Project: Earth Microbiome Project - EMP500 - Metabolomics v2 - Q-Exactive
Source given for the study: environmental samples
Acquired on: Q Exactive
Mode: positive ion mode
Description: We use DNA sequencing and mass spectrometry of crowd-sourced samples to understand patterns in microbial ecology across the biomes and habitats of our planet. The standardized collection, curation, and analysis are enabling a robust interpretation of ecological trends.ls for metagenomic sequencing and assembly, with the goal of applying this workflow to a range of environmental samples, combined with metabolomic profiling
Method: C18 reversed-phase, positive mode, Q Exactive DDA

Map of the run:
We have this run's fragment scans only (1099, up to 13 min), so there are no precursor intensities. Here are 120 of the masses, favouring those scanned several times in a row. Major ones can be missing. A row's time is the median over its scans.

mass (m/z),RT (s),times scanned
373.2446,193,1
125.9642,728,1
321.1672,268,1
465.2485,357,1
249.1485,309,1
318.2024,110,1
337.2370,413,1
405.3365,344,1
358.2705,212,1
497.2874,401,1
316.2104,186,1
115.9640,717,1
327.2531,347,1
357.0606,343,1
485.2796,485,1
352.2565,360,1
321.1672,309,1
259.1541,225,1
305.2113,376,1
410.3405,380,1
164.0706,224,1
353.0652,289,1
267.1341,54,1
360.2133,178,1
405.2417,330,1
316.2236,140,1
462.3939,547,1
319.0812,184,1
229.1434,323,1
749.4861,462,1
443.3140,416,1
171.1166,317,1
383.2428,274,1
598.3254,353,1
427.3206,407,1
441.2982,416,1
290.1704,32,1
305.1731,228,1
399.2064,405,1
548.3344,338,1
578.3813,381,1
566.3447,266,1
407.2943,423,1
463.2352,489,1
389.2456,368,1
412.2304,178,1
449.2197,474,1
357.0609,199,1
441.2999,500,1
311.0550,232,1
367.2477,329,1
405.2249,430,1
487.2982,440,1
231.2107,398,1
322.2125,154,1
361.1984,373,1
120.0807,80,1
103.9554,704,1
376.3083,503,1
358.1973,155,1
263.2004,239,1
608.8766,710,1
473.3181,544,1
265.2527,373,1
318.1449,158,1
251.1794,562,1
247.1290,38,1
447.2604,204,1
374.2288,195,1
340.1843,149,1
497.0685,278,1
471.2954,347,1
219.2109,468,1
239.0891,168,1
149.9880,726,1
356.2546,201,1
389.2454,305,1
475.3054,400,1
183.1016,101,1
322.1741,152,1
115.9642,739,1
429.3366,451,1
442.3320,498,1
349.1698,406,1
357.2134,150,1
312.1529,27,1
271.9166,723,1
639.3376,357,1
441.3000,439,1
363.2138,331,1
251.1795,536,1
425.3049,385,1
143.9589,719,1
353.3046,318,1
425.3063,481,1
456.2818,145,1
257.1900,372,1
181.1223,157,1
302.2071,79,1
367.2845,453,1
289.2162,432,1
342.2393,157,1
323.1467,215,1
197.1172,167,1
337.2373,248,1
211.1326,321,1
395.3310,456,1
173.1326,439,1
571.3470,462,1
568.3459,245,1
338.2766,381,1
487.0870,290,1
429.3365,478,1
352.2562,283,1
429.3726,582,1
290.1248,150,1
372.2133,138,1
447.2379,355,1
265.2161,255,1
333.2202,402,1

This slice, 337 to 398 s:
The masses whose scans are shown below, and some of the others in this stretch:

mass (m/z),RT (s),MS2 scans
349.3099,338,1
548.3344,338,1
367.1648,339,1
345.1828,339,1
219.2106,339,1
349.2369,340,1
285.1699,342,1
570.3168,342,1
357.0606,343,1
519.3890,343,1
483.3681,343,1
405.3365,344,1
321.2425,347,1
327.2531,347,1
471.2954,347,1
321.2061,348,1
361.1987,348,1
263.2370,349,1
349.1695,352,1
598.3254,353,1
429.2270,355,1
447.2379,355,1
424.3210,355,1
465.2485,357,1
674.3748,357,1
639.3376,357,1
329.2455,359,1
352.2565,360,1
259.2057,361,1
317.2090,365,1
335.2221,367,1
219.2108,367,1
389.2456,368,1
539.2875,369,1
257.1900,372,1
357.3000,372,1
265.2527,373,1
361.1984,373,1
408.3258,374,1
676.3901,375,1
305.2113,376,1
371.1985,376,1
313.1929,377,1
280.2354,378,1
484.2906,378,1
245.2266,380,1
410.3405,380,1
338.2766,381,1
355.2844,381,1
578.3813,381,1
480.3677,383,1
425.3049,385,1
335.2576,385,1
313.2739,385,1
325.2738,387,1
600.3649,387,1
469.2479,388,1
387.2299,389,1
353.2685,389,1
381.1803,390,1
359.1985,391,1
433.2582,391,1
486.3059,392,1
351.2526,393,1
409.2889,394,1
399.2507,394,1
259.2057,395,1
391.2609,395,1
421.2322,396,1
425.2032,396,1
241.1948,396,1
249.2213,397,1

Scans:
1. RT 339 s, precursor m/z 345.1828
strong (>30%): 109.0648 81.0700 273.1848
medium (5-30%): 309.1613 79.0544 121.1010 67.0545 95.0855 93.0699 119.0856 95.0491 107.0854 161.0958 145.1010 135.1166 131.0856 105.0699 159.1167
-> Fragments: 273.1848 C18H25O2+, 109.0648 C7H9O+, 81.0700 C6H9+. Level 4: C18H30ClO4+.

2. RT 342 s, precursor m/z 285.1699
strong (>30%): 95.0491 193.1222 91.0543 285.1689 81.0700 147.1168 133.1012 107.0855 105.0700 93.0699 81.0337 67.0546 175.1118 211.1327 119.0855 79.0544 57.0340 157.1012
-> Peaks explained: 193.1222 C12H17O2+, 95.0491 C6H7O+. Ion formula C15H25O5+; adduct and structure open. Estimated probability 1.00.

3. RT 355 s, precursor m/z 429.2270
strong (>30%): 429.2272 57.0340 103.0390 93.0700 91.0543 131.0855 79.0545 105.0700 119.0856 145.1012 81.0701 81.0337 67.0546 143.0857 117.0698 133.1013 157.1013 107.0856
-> Assigned product ions: 131.0855 C10H11+, 103.0390 C4H7O3+, 93.0700 C7H9+, 91.0543 C7H7+, 79.0545 C6H7+, 57.0340 C3H5O+. Ion formula C25H33O6+; adduct and structure open. Estimated probability 0.98.

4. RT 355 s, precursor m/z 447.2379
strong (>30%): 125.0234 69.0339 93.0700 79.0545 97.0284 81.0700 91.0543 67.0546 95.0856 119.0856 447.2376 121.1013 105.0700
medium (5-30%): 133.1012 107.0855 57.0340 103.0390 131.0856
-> Assigned product ions: 125.0234 C6H5O3+, 93.0700 C7H9+, 69.0339 C4H5O+. Ion formula C25H35O7+; adduct and structure open. Estimated probability 1.00.

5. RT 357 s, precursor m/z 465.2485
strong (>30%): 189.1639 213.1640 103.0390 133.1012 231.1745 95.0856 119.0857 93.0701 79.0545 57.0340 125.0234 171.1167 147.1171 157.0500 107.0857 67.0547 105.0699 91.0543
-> Fragments: 213.1640 C16H21+, 189.1639 C14H21+. Ion formula C25H37O8+; adduct and structure open. Estimated probability 1.00.

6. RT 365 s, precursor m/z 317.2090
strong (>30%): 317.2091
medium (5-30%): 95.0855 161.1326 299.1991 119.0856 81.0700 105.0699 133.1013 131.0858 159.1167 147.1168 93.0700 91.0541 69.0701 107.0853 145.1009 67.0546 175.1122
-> Ion formula C18H30NaO3+; adduct and structure open. Another ion of the same compound would help confirm this. Estimated probability 0.96.

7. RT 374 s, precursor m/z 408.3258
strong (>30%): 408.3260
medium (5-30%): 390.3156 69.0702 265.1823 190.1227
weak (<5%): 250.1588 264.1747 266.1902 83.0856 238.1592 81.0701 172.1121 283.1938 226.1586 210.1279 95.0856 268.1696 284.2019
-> Assigned ions: 390.3156 C28H40N+, 250.1588 C18H20N+, 190.1227 C12H16NO+, 69.0702 C5H9+. Best ion formula, uncertain: C28H42NO+. Estimated probability 0.70.

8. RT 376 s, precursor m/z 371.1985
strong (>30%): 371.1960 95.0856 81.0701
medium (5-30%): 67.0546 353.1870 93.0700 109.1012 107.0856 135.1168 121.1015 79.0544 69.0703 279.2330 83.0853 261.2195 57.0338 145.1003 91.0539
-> Precursor loses H2O to 353.1870. By mass alone: 109.1012 C8H13+, 95.0856 C7H11+, 93.0700 C7H9+, 81.0701 C6H9+, 67.0546 C5H7+. Tentative formulas, best first: C19H32O5P+ 0.36.

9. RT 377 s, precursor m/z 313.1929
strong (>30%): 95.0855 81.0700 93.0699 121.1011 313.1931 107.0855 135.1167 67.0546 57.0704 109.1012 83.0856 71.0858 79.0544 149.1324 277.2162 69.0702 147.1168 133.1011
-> Precursor ion composition C18H30ClO2+; no structure assigned.

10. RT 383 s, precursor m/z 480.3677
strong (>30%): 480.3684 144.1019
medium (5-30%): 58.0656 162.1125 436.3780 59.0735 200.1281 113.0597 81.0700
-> Fragments: 436.3780 C27H50NO3+, 162.1125 C7H16NO3+, 144.1019 C7H14NO2+, 58.0656 C3H8N+. Best ion formula, uncertain: C28H50NO5+. Estimated probability 0.51.

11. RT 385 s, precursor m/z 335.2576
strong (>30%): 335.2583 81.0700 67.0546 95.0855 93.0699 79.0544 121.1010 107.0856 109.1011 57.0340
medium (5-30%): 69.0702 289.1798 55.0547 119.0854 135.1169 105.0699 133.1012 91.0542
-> Peaks explained: 95.0855 C7H11+, 93.0699 C7H9+, 81.0700 C6H9+, 67.0546 C5H7+. A weak lead: MG 18:3, C21H36O4, [M+H-H2O]+. Estimated probability 0.59.

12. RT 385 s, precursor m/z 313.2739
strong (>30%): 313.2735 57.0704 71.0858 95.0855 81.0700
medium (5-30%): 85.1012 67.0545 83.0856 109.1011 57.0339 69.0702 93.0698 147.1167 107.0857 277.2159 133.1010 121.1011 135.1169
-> Fragment formulas: 95.0855 C7H11+, 81.0700 C6H9+, 71.0858 C5H11+, 57.0704 C4H9+. Probably MG 16:0, C19H38O4, as [M+H-H2O]+. Estimated probability 0.87.

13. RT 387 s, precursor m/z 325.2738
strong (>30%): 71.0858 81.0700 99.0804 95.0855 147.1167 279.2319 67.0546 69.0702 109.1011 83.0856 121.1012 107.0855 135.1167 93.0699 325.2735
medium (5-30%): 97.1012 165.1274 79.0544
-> Precursor loses C2H6O to 279.2319. Peaks explained: 279.2319 C18H31O2+, 99.0804 C6H11O+, 95.0855 C7H11+, 81.0700 C6H9+, 71.0858 C5H11+, 67.0546 C5H7+. Likely formula C20H36O3 ([M+H]+, ion C20H37O3+). Estimated probability 0.94. Likely class: Fatty Acyls.

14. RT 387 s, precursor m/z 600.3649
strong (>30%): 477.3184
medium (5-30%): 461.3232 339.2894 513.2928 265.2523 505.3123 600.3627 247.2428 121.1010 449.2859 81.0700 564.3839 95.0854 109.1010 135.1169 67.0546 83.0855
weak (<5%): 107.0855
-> By mass alone: 109.1010 C8H13+, 95.0854 C7H11+, 83.0855 C6H11+, 81.0700 C6H9+, 67.0546 C5H7+.

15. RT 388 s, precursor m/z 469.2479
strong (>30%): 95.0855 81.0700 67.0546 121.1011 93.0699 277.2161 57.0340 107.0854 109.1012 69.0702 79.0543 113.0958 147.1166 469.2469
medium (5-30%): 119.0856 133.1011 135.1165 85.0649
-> By mass alone: 95.0855 C7H11+, 93.0699 C7H9+, 81.0700 C6H9+, 67.0546 C5H7+, 57.0340 C3H5O+. Tentative formulas, best first: C21H43O7P2+ 0.31; C30H33N2O3+ 0.11; C22H37N4O5S+ 0.08.

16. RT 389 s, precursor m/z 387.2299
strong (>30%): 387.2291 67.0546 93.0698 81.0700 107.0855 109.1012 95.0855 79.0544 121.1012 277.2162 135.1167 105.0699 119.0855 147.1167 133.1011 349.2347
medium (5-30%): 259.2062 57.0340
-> Assigned ions: 93.0698 C7H9+, 67.0546 C5H7+. Best formula C22H36O3 as [M+K]+; not identified further.

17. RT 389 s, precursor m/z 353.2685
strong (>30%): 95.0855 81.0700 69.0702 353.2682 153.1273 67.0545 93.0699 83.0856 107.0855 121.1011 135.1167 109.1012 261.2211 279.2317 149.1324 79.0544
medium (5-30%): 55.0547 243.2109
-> Assigned ions: 153.1273 C10H17O+, 95.0855 C7H11+, 81.0700 C6H9+, 69.0702 C5H9+. A weak lead: MG 18:2;O, C21H38O5, [M+H-H2O]+. Estimated probability 0.53.

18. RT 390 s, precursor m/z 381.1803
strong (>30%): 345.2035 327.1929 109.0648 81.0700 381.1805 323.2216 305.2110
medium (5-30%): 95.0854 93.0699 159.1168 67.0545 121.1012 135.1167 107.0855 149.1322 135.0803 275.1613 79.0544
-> Assigned product ions: 345.2035 C19H30NaO4+, 109.0648 C7H9O+, 81.0700 C6H9+. Likely formula C19H31ClO4 ([M+Na]+, ion C19H31ClNaO4+). Estimated probability 0.95.

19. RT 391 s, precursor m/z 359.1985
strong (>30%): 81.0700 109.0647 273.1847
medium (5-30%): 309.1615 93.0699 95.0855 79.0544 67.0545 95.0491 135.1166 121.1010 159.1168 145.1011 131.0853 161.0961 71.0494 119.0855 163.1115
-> Elutes with scan 18, and together they fit one molecule, C19H31ClO4, as [M+Na]+ there and [M+H]+ here. From this scan alone: Best ion formula, uncertain: C20H32KO3+. Another ion of the same compound would help confirm this. Estimated probability 0.80.

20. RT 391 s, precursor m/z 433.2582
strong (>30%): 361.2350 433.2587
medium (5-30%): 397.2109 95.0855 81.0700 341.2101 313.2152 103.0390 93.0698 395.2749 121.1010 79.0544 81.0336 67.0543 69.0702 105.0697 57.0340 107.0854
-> Fragments: 341.2101 C22H29O3+, 95.0855 C7H11+, 81.0700 C6H9+. Best ion formula, uncertain: C25H37O6+. Estimated probability 0.80.

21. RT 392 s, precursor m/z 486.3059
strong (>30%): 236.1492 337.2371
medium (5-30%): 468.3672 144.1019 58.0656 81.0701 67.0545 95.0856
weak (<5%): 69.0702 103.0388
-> Tentative formulas, best first: C25H44NO8+ 0.74. If C25H44NO8+: fragment formulas: 337.2371 C20H33O4+, 236.1492 C10H22NO5+, 81.0701 C6H9+.

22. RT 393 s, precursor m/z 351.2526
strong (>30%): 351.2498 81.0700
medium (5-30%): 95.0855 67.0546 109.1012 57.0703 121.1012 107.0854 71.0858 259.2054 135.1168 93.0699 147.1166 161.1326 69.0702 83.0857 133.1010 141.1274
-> Fragment formulas: 109.1012 C8H13+, 95.0855 C7H11+, 81.0700 C6H9+, 67.0546 C5H7+. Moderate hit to 10-Gingerol, CCCCCCCCCC(O)CC(=O)CCc1ccc(O)c(OC)c1; C21H34O4 as [M+H]+. The formula is firmer than the structure. The spectrum does not place double bonds or branches. Compound class: Phenols.

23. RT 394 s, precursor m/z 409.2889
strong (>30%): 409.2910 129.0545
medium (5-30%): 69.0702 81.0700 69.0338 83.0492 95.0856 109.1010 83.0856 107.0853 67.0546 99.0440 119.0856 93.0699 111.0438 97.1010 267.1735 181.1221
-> By mass alone: 129.0545 C6H9O3+, 83.0492 C5H7O+, 81.0700 C6H9+, 69.0702 C5H9+, 69.0338 C4H5O+.

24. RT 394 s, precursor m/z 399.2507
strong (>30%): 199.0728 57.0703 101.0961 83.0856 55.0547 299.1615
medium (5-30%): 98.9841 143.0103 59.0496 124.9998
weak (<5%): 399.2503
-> Peaks explained: 199.0728 C6H16O5P+, 101.0961 C6H13O+, 83.0856 C6H11+, 57.0703 C4H9+. [M+H]+ of C18H39O7P: Tri(butoxyethyl)phosphate, CCCCOCCOP(=O)(OCCOCCCC)OCCOCCCC. Estimated probability 0.97. Likely class: Organic phosphoric acids and derivatives.
Ranked candidates for C18H39O7P [M+H]+:
Tri(butoxyethyl)phosphate, CCCCOCCOP(=O)(OCCOCCCC)OCCOCCCC, p=0.97
not listed, p=0.03

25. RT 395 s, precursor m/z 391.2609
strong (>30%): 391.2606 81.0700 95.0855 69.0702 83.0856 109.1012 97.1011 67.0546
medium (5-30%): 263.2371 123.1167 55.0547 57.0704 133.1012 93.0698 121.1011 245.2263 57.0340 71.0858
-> Best ion formula, uncertain: C22H40KO3+. Another ion of the same compound would help confirm this. Estimated probability 0.51.

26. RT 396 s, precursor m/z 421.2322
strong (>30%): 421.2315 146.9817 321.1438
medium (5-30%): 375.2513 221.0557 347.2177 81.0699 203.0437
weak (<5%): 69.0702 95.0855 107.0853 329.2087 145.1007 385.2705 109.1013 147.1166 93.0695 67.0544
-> Comes out with scan 24, and together they fit one molecule, C18H39O7P, as [M+H]+ there and [M+Na]+ here. Assigned ions: 321.1438 C12H27NaO6P+, 146.9817 C2H5NaO4P+. [M+Na]+ of C18H39O7P, probably Tri(butoxyethyl)phosphate, CCCCOCCOP(=O)(OCCOCCCC)OCCOCCCC. Estimated probability 0.80. Likely class: Organic phosphoric acids and derivatives.
Ranked candidates for C18H39O7P [M+Na]+:
Tri(butoxyethyl)phosphate, CCCCOCCOP(=O)(OCCOCCCC)OCCOCCCC, p=0.80
tris[2-(2-methylpropoxy)ethyl] phosphate, CC(C)COCCOP(=O)(OCCOCC(C)C)OCCOCC(C)C, p=0.05
not listed, p=0.15

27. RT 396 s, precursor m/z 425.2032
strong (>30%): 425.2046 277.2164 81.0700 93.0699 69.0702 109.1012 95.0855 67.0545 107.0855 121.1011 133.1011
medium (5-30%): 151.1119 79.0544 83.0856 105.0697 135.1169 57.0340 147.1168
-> By mass alone: 109.1012 C8H13+, 95.0855 C7H11+, 93.0699 C7H9+, 81.0700 C6H9+, 69.0702 C5H9+. Tentative formulas, best first: C19H29N4O7+ 0.36.

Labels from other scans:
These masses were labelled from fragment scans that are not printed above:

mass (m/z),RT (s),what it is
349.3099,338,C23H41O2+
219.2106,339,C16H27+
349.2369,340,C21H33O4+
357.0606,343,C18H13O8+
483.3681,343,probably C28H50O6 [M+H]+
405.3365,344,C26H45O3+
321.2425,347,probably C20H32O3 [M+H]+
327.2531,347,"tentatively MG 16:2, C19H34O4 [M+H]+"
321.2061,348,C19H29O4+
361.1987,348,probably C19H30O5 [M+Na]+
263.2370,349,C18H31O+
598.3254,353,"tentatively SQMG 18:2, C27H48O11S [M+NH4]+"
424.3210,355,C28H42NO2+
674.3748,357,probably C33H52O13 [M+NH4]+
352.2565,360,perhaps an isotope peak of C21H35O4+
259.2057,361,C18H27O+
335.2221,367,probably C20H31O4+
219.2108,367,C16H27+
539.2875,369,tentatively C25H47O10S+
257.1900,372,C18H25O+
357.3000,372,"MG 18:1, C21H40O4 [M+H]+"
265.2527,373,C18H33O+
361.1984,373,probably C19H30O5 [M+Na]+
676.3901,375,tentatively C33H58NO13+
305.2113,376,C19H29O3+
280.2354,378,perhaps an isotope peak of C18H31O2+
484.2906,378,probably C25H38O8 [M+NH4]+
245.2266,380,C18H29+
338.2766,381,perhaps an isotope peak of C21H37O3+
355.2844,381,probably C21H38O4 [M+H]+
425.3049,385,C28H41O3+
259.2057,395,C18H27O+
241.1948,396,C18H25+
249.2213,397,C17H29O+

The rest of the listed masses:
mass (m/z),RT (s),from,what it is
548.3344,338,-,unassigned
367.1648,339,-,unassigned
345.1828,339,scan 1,C18H30ClO4+
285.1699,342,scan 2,C15H25O5+
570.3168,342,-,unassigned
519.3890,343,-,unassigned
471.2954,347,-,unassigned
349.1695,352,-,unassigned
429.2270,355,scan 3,C25H33O6+
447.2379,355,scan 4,C25H35O7+
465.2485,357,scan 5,C25H37O8+
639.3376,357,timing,probably [M+H-H2O]+ of the molecule that gives 674.3748 (C33H52O13)
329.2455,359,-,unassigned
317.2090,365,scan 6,probably C18H30NaO3+
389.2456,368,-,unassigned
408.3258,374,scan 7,tentatively C28H42NO+
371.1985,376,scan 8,unassigned
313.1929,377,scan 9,C18H30ClO2+
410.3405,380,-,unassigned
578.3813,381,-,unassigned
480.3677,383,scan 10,tentatively C28H50NO5+
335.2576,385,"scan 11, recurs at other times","tentatively MG 18:3, C21H36O4 [M+H-H2O]+ (perhaps background, or a peak's tail)"
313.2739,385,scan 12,"likely MG 16:0, C19H38O4 [M+H-H2O]+"
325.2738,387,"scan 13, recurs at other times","probably C20H36O3 [M+H]+ (perhaps background, or a peak's tail)"
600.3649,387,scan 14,unassigned
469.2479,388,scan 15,unassigned
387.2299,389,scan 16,probably C22H36O3 [M+K]+
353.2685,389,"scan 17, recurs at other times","tentatively MG 18:2;O, C21H38O5 [M+H-H2O]+ (perhaps background, or a peak's tail)"
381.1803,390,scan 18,probably C19H31ClO4 [M+Na]+
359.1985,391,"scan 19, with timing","tentatively C20H32KO3+, though it may just be [M+H]+ of the molecule that gives 381.1803 (C19H31ClO4)"
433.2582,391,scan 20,tentatively C25H37O6+
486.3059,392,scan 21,unassigned
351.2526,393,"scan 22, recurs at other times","tentatively 10-Gingerol or an isomer, C21H34O4 [M+H]+ (perhaps background, or a peak's tail)"
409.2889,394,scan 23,unassigned
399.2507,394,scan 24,"Tri(butoxyethyl)phosphate, C18H39O7P [M+H]+, usually a lab contaminant"
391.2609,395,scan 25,tentatively C22H40KO3+
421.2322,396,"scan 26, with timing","probably [M+Na]+ of the molecule that gives 399.2507 (Tri(butoxyethyl)phosphate), usually a lab contaminant"
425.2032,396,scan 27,unassigned

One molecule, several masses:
- At 357 s, 2 masses probably come from one molecule, C33H52O13: 674.3748 [M+NH4]+ and 639.3376 [M+H-H2O]+.
- At 394 s, 2 masses probably come from one molecule, Tri(butoxyethyl)phosphate (C18H39O7P), usually a lab contaminant: 399.2507 [M+H]+ and 421.2322 [M+Na]+.